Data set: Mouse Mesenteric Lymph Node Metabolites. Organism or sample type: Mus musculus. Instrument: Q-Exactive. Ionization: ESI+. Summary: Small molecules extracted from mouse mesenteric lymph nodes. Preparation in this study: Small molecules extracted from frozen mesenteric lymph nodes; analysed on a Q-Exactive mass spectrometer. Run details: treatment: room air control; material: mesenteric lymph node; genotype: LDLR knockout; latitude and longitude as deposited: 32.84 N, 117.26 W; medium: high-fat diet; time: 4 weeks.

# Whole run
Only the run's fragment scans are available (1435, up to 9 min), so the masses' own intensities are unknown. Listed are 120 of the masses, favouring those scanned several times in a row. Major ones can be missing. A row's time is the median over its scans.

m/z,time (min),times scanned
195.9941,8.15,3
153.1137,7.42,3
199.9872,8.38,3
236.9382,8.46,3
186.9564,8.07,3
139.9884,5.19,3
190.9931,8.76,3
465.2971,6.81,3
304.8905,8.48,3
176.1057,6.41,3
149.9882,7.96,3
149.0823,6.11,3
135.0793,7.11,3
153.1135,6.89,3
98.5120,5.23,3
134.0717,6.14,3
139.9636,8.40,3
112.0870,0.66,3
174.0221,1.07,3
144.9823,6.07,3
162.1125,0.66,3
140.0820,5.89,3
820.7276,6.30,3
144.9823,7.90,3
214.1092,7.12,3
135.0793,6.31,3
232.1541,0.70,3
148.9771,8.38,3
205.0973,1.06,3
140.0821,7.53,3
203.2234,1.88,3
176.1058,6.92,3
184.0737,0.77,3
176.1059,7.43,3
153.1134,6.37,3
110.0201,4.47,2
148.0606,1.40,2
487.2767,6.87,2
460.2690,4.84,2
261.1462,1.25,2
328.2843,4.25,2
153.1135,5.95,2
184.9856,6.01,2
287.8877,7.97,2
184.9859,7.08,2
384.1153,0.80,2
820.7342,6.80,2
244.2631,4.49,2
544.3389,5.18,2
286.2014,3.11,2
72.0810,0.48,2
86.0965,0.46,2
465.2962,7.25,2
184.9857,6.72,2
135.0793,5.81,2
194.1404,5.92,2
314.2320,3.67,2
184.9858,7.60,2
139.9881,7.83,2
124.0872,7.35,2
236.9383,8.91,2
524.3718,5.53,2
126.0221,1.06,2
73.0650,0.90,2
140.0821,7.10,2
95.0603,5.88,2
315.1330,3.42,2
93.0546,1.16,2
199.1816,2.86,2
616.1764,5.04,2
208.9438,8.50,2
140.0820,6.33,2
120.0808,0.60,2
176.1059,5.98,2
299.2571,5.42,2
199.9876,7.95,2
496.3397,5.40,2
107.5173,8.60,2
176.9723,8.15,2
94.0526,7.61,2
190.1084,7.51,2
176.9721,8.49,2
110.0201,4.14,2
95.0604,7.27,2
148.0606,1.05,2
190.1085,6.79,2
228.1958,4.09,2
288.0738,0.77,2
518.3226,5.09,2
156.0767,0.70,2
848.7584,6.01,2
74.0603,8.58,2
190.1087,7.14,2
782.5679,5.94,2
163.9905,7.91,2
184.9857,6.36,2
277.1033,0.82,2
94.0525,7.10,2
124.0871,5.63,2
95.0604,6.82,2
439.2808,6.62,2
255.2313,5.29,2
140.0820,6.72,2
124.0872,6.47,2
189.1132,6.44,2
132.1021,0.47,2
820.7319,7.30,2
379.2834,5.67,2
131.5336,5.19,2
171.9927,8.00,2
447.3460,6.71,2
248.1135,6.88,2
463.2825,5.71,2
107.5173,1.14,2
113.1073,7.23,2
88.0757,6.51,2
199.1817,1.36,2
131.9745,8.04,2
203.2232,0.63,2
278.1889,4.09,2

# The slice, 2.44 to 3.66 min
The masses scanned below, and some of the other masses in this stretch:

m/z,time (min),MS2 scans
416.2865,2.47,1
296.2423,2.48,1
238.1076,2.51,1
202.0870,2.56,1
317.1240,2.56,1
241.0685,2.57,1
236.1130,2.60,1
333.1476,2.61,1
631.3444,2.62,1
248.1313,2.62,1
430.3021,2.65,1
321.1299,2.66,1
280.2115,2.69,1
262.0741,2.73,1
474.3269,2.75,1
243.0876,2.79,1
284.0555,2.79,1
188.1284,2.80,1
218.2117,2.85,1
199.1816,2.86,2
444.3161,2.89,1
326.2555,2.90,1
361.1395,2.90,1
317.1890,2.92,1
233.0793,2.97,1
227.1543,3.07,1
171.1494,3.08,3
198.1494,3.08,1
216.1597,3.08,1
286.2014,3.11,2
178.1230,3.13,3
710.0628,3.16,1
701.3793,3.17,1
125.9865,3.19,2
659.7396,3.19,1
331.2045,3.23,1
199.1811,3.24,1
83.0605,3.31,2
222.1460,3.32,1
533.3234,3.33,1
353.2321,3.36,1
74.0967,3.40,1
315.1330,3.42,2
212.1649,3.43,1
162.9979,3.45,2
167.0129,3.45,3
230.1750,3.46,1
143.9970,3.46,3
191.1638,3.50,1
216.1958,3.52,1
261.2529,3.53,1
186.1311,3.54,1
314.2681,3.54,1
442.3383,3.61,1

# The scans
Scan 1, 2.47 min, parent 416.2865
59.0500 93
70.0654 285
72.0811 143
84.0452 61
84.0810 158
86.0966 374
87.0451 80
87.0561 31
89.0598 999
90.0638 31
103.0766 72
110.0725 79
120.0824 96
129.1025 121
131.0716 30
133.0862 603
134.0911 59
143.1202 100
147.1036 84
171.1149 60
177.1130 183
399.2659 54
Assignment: The ion is C18H42NO9+. (p = 0.91) Likely class: Organooxygen compounds. This scan alone may not settle the call.

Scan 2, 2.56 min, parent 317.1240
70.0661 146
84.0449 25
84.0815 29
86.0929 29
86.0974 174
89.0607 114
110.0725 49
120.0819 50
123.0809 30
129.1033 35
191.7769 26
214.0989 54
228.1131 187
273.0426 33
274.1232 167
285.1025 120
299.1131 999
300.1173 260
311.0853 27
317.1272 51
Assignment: Likely formula C15H16N4O4 ([M+H]+, ion C15H17N4O4+). (p = 0.89) Likely class: Pteridines and derivatives. This scan alone may not settle the call.

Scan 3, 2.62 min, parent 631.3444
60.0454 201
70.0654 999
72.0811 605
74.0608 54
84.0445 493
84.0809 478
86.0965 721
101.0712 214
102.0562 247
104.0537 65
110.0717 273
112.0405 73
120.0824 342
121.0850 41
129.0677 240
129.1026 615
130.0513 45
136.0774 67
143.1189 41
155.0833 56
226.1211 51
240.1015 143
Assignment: Fragments with one fitting formula: 86.0965 C5H12N+, 84.0809 C5H10N+, 84.0445 C4H6NO+, 72.0811 C4H10N+, 70.0654 C4H8N+. Often a marker: 86.0965 (leucine or isoleucine immonium), 84.0809 (lysine or pipecolate immonium), 84.0445 (glutamate or glutamine fragment); isomers are possible.

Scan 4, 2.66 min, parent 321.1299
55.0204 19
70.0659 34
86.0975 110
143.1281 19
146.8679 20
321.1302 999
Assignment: Ranked ion formulas (unconfirmed): C13H17N6O4+, score 0.11. Fragments with one fitting formula: 143.1281 C6H15N4+, 86.0975 C5H12N+, 70.0659 C4H8N+. Often a marker: 86.0975 (leucine or isoleucine immonium), 70.0659 (proline immonium); isomers are possible.

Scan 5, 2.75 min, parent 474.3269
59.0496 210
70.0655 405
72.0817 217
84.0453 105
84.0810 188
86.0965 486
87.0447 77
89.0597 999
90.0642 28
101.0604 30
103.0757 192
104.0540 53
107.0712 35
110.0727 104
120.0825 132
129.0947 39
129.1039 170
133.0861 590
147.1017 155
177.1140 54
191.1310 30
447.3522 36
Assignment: The ion is C21H48NO10+. (p = 0.97) Likely class: Organooxygen compounds. This scan alone may not settle the call.

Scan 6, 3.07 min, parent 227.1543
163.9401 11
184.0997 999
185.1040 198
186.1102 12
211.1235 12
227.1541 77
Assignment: [M+H]+ of C15H18N2, probably N-Isopropyl-N-phenyl-p-phenylenediamine, CC(C)Nc1ccc(Nc2ccccc2)cc1. (p = 0.87). Likely class: Organonitrogen compounds.
Structure candidates for C15H18N2 [M+H]+, most likely first: 87% N-Isopropyl-N-phenyl-p-phenylenediamine, CC(C)Nc1ccc(Nc2ccccc2)cc1; 7% 4-N-phenyl-4-N-propan-2-ylbenzene-1,4-diamine, CC(C)N(c1ccccc1)c1ccc(N)cc1; 6% other

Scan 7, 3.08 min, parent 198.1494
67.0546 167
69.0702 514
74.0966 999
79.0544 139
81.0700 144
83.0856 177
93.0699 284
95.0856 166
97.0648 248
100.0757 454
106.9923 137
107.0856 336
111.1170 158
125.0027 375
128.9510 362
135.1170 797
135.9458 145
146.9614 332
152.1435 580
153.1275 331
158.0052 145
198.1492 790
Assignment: Tentative composition C11H20NO2+. (p = 0.72)

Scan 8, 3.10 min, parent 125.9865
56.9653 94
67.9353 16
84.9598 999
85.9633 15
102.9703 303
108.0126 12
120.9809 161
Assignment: Probably not a sample metabolite as such: calcium adduct ion, CaC3H4NO2+. (p = 0.65)

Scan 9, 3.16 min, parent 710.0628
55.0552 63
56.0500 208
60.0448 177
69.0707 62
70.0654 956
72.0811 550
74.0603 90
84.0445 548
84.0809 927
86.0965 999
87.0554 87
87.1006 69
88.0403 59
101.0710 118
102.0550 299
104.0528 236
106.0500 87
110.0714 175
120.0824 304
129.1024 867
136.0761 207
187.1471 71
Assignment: Fragments with one fitting formula: 86.0965 C5H12N+, 84.0809 C5H10N+, 84.0445 C4H6NO+, 72.0811 C4H10N+, 70.0654 C4H8N+. Often a marker: 86.0965 (leucine or isoleucine immonium), 84.0809 (lysine or pipecolate immonium), 84.0445 (glutamate or glutamine fragment); isomers are possible.

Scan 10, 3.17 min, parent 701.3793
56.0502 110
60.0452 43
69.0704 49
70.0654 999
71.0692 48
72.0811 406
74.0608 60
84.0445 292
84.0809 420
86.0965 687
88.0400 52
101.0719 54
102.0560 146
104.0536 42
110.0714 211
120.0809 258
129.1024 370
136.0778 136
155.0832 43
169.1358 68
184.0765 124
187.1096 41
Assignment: Fragments with one fitting formula: 86.0965 C5H12N+, 84.0809 C5H10N+, 84.0445 C4H6NO+, 72.0811 C4H10N+, 70.0654 C4H8N+. Often a marker: 86.0965 (leucine or isoleucine immonium), 84.0809 (lysine or pipecolate immonium), 84.0445 (glutamate or glutamine fragment); isomers are possible.

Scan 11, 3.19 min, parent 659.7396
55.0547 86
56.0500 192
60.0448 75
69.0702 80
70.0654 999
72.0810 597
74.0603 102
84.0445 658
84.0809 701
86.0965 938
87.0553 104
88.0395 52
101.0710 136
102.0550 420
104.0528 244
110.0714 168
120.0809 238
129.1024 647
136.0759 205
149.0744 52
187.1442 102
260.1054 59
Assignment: Fragments with one fitting formula: 86.0965 C5H12N+, 84.0809 C5H10N+, 84.0445 C4H6NO+, 72.0810 C4H10N+, 70.0654 C4H8N+. Often a marker: 86.0965 (leucine or isoleucine immonium), 84.0809 (lysine or pipecolate immonium), 84.0445 (glutamate or glutamine fragment); isomers are possible.

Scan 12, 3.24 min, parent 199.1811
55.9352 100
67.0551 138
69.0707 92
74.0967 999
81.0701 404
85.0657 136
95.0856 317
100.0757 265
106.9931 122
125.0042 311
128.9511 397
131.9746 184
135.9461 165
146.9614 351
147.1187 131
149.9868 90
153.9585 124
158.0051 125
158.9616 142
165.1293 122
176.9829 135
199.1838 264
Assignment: The ion is C11H23N2O+. This scan alone may not settle the call.

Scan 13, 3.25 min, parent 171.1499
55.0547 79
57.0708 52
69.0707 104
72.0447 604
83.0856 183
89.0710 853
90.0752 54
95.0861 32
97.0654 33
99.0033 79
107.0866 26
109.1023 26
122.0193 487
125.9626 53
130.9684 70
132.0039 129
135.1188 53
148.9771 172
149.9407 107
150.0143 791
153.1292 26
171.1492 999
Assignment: [M+H]+ of C9H18N2O; best candidate, uncertain: 3-Cyclohexyl-1,1-dimethylurea, CN(C)C(=O)NC1CCCCC1. (p = 0.61).
Structure candidates for C9H18N2O [M+H]+, most likely first: 61% 3-Cyclohexyl-1,1-dimethylurea, CN(C)C(=O)NC1CCCCC1; 39% other

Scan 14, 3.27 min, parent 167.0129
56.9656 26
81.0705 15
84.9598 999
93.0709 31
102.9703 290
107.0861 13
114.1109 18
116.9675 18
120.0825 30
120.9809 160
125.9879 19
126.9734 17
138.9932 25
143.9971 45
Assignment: Reads as inorganic or metal-containing ion. (p = 0.80)

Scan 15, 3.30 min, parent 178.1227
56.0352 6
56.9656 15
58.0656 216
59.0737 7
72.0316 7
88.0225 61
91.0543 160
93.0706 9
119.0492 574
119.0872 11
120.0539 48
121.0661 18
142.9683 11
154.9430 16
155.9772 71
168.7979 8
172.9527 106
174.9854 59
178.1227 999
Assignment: The ion is C11H16NO+. This scan alone may not settle the call. (p = 0.97).
Structure candidates for C11H16NO [M]+, most likely first: 25% (2-formylphenyl)methyl-trimethylazanium, C[N+](C)(C)Cc1ccccc1C=O; 20% (3-formylphenyl)methyl-trimethylazanium, C[N+](C)(C)Cc1cccc(C=O)c1; 9% trimethyl(phenacyl)azanium, C[N+](C)(C)CC(=O)c1ccccc1; 46% other

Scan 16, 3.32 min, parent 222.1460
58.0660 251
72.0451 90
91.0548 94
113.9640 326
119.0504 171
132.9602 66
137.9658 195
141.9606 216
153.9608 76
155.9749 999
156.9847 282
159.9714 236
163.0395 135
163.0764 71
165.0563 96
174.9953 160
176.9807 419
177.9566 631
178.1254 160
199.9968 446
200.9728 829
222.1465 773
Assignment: The ion is C11H21NNaO2+. Another ion of the same compound would help confirm this. Much of the strong signal is not assigned to this ion.

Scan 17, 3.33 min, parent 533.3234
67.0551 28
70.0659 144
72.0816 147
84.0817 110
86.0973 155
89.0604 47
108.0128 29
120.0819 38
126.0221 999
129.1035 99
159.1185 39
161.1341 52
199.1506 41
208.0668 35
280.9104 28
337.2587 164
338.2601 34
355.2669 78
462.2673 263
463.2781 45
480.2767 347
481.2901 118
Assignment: [M+NH4]+ of C26H45NO7S; a weak lead is taurohyocholic acid, CC(CCC(=O)NCCS(=O)(=O)O)C1CCC2C3C(O)C(O)C4CC(O)CCC4(C)C3CCC12C or something close to it. (p = 0.66). Likely class: Steroids and steroid derivatives.
Structure candidates for C26H45NO7S [M+NH4]+, most likely first: 19% taurohyocholic acid, CC(CCC(=O)NCCS(=O)(=O)O)C1CCC2C3C(O)C(O)C4CC(O)CCC4(C)C3CCC12C; 9% CC(CCC(=O)NCCS(=O)(=O)O)C1CCC2C3(O)CCC4CC(O)CCC4(C)C3CC(O)C12C; 72% other

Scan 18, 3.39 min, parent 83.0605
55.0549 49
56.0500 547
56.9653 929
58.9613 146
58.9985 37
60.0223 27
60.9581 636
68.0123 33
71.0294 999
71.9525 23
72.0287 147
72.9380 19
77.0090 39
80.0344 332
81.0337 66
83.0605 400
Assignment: Tentative composition C4H7N2+. This spectrum alone may not be enough to confirm it. Much of the strong signal is not assigned to this ion.

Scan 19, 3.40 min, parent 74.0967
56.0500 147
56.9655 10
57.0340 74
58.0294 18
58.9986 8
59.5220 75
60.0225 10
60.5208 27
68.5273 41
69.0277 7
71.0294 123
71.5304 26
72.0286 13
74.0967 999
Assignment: Tentative composition C4H12N+.

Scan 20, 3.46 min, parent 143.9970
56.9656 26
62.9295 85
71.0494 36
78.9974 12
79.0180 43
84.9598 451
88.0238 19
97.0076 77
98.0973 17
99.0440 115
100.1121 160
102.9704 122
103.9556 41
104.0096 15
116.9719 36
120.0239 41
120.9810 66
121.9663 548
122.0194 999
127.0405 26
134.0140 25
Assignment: Reads as inorganic or metal-containing ion. This scan alone may not settle the call. (p = 0.78)

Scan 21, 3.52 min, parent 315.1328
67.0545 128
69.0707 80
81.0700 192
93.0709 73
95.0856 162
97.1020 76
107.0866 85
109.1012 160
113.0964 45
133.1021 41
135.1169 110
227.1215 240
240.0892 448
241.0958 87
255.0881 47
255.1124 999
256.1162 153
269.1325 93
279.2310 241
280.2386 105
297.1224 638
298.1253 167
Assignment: Likely formula C17H18N2O4 ([M+H]+, ion C17H19N2O4+). This scan alone may not settle the call. (p = 0.76).
Structure candidates for C17H18N2O4 [M+H]+, most likely first: 13% C=CC1=C(C)C(=O)NC1=Cc1[nH]c(C=O)c(CCC(=O)O)c1C; 6% C=CC1=C(C)C(=Cc2[nH]c(C=O)c(CCC(=O)O)c2C)NC1=O; 81% other

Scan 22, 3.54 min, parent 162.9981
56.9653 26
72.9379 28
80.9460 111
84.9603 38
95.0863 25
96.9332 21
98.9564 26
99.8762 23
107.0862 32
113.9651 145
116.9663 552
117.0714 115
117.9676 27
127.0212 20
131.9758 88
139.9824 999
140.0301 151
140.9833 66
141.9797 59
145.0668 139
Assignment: Reads as inorganic or metal-containing ion. (p = 0.80)

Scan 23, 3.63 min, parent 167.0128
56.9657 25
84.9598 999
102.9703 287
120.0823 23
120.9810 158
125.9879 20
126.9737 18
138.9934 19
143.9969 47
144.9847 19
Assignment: Reads as inorganic or metal-containing ion. (p = 0.80)

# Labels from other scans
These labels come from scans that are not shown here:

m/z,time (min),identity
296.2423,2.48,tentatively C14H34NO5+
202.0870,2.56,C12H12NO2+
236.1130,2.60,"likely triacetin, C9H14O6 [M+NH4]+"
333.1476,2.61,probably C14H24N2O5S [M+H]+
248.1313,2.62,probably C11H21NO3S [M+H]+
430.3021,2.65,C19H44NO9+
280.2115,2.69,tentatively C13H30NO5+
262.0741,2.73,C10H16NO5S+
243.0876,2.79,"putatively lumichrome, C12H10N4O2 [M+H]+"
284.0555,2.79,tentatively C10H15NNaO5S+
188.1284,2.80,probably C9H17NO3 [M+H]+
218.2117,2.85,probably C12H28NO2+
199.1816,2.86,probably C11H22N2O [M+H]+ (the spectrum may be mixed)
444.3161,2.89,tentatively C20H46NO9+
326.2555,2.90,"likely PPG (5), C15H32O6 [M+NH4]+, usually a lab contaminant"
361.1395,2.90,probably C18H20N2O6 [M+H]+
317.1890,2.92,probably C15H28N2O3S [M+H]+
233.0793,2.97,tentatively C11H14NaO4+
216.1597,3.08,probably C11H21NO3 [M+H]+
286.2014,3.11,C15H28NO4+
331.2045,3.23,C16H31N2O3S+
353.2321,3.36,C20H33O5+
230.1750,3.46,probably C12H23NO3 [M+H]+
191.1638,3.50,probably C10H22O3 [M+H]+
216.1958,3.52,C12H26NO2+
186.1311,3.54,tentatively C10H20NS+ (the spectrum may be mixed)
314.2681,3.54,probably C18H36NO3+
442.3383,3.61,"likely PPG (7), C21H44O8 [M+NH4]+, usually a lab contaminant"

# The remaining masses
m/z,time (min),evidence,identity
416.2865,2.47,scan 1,probably C18H42NO9+
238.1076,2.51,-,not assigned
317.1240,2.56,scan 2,probably C15H16N4O4 [M+H]+
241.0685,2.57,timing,probably [M+Na]+ of the molecule that gives 236.1130 (likely triacetin)
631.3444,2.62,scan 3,not assigned
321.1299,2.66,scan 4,not assigned
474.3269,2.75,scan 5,probably C21H48NO10+
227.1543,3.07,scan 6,"likely N-Isopropyl-N-phenyl-p-phenylenediamine, C15H18N2 [M+H]+, usually a lab contaminant"
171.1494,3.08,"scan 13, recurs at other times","tentatively 3-Cyclohexyl-1,1-dimethylurea, C9H18N2O [M+H]+ (perhaps background, or a peak's tail)"
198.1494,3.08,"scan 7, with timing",probably [M+H-H2O]+ of the molecule that gives 216.1597 (C11H21NO3)
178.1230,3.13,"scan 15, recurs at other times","probably C11H16NO+ (perhaps background, or a peak's tail)"
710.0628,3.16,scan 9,not assigned
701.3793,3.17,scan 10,not assigned
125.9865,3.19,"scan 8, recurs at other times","probably a calcium adduct ion (perhaps background, or a peak's tail)"
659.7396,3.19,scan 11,not assigned
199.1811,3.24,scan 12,probably C11H23N2O+
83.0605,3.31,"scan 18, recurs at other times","tentatively C4H7N2+ (the spectrum may be mixed) (perhaps background, or a peak's tail)"
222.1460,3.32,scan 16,probably C11H21NNaO2+ (the spectrum may be mixed)
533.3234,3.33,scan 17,"tentatively taurohyocholic acid or an isomer, C26H45NO7S [M+NH4]+"
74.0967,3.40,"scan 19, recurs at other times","tentatively C4H12N+ (perhaps background, or a peak's tail)"
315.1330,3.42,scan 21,probably C17H18N2O4 [M+H]+
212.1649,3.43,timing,probably [M+H-H2O]+ of the molecule that gives 230.1750 (C12H23NO3)
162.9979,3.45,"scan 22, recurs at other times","probably an inorganic or metal-containing ion (perhaps background, or a peak's tail)"
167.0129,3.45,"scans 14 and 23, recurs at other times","probably an inorganic or metal-containing ion (perhaps background, or a peak's tail)"
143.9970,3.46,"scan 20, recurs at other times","probably an inorganic or metal-containing ion (perhaps background, or a peak's tail)"
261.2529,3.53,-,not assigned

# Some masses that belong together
- At 2.60 min, 2 masses probably come from one molecule, likely triacetin (C9H14O6): 236.1130 [M+NH4]+ and 241.0685 [M+Na]+.
- At 3.08 min, 2 masses probably come from one molecule, C11H21NO3: 216.1597 [M+H]+ and 198.1494 [M+H-H2O]+.
- At 3.46 min, 2 masses probably come from one molecule, C12H23NO3: 230.1750 [M+H]+ and 212.1649 [M+H-H2O]+.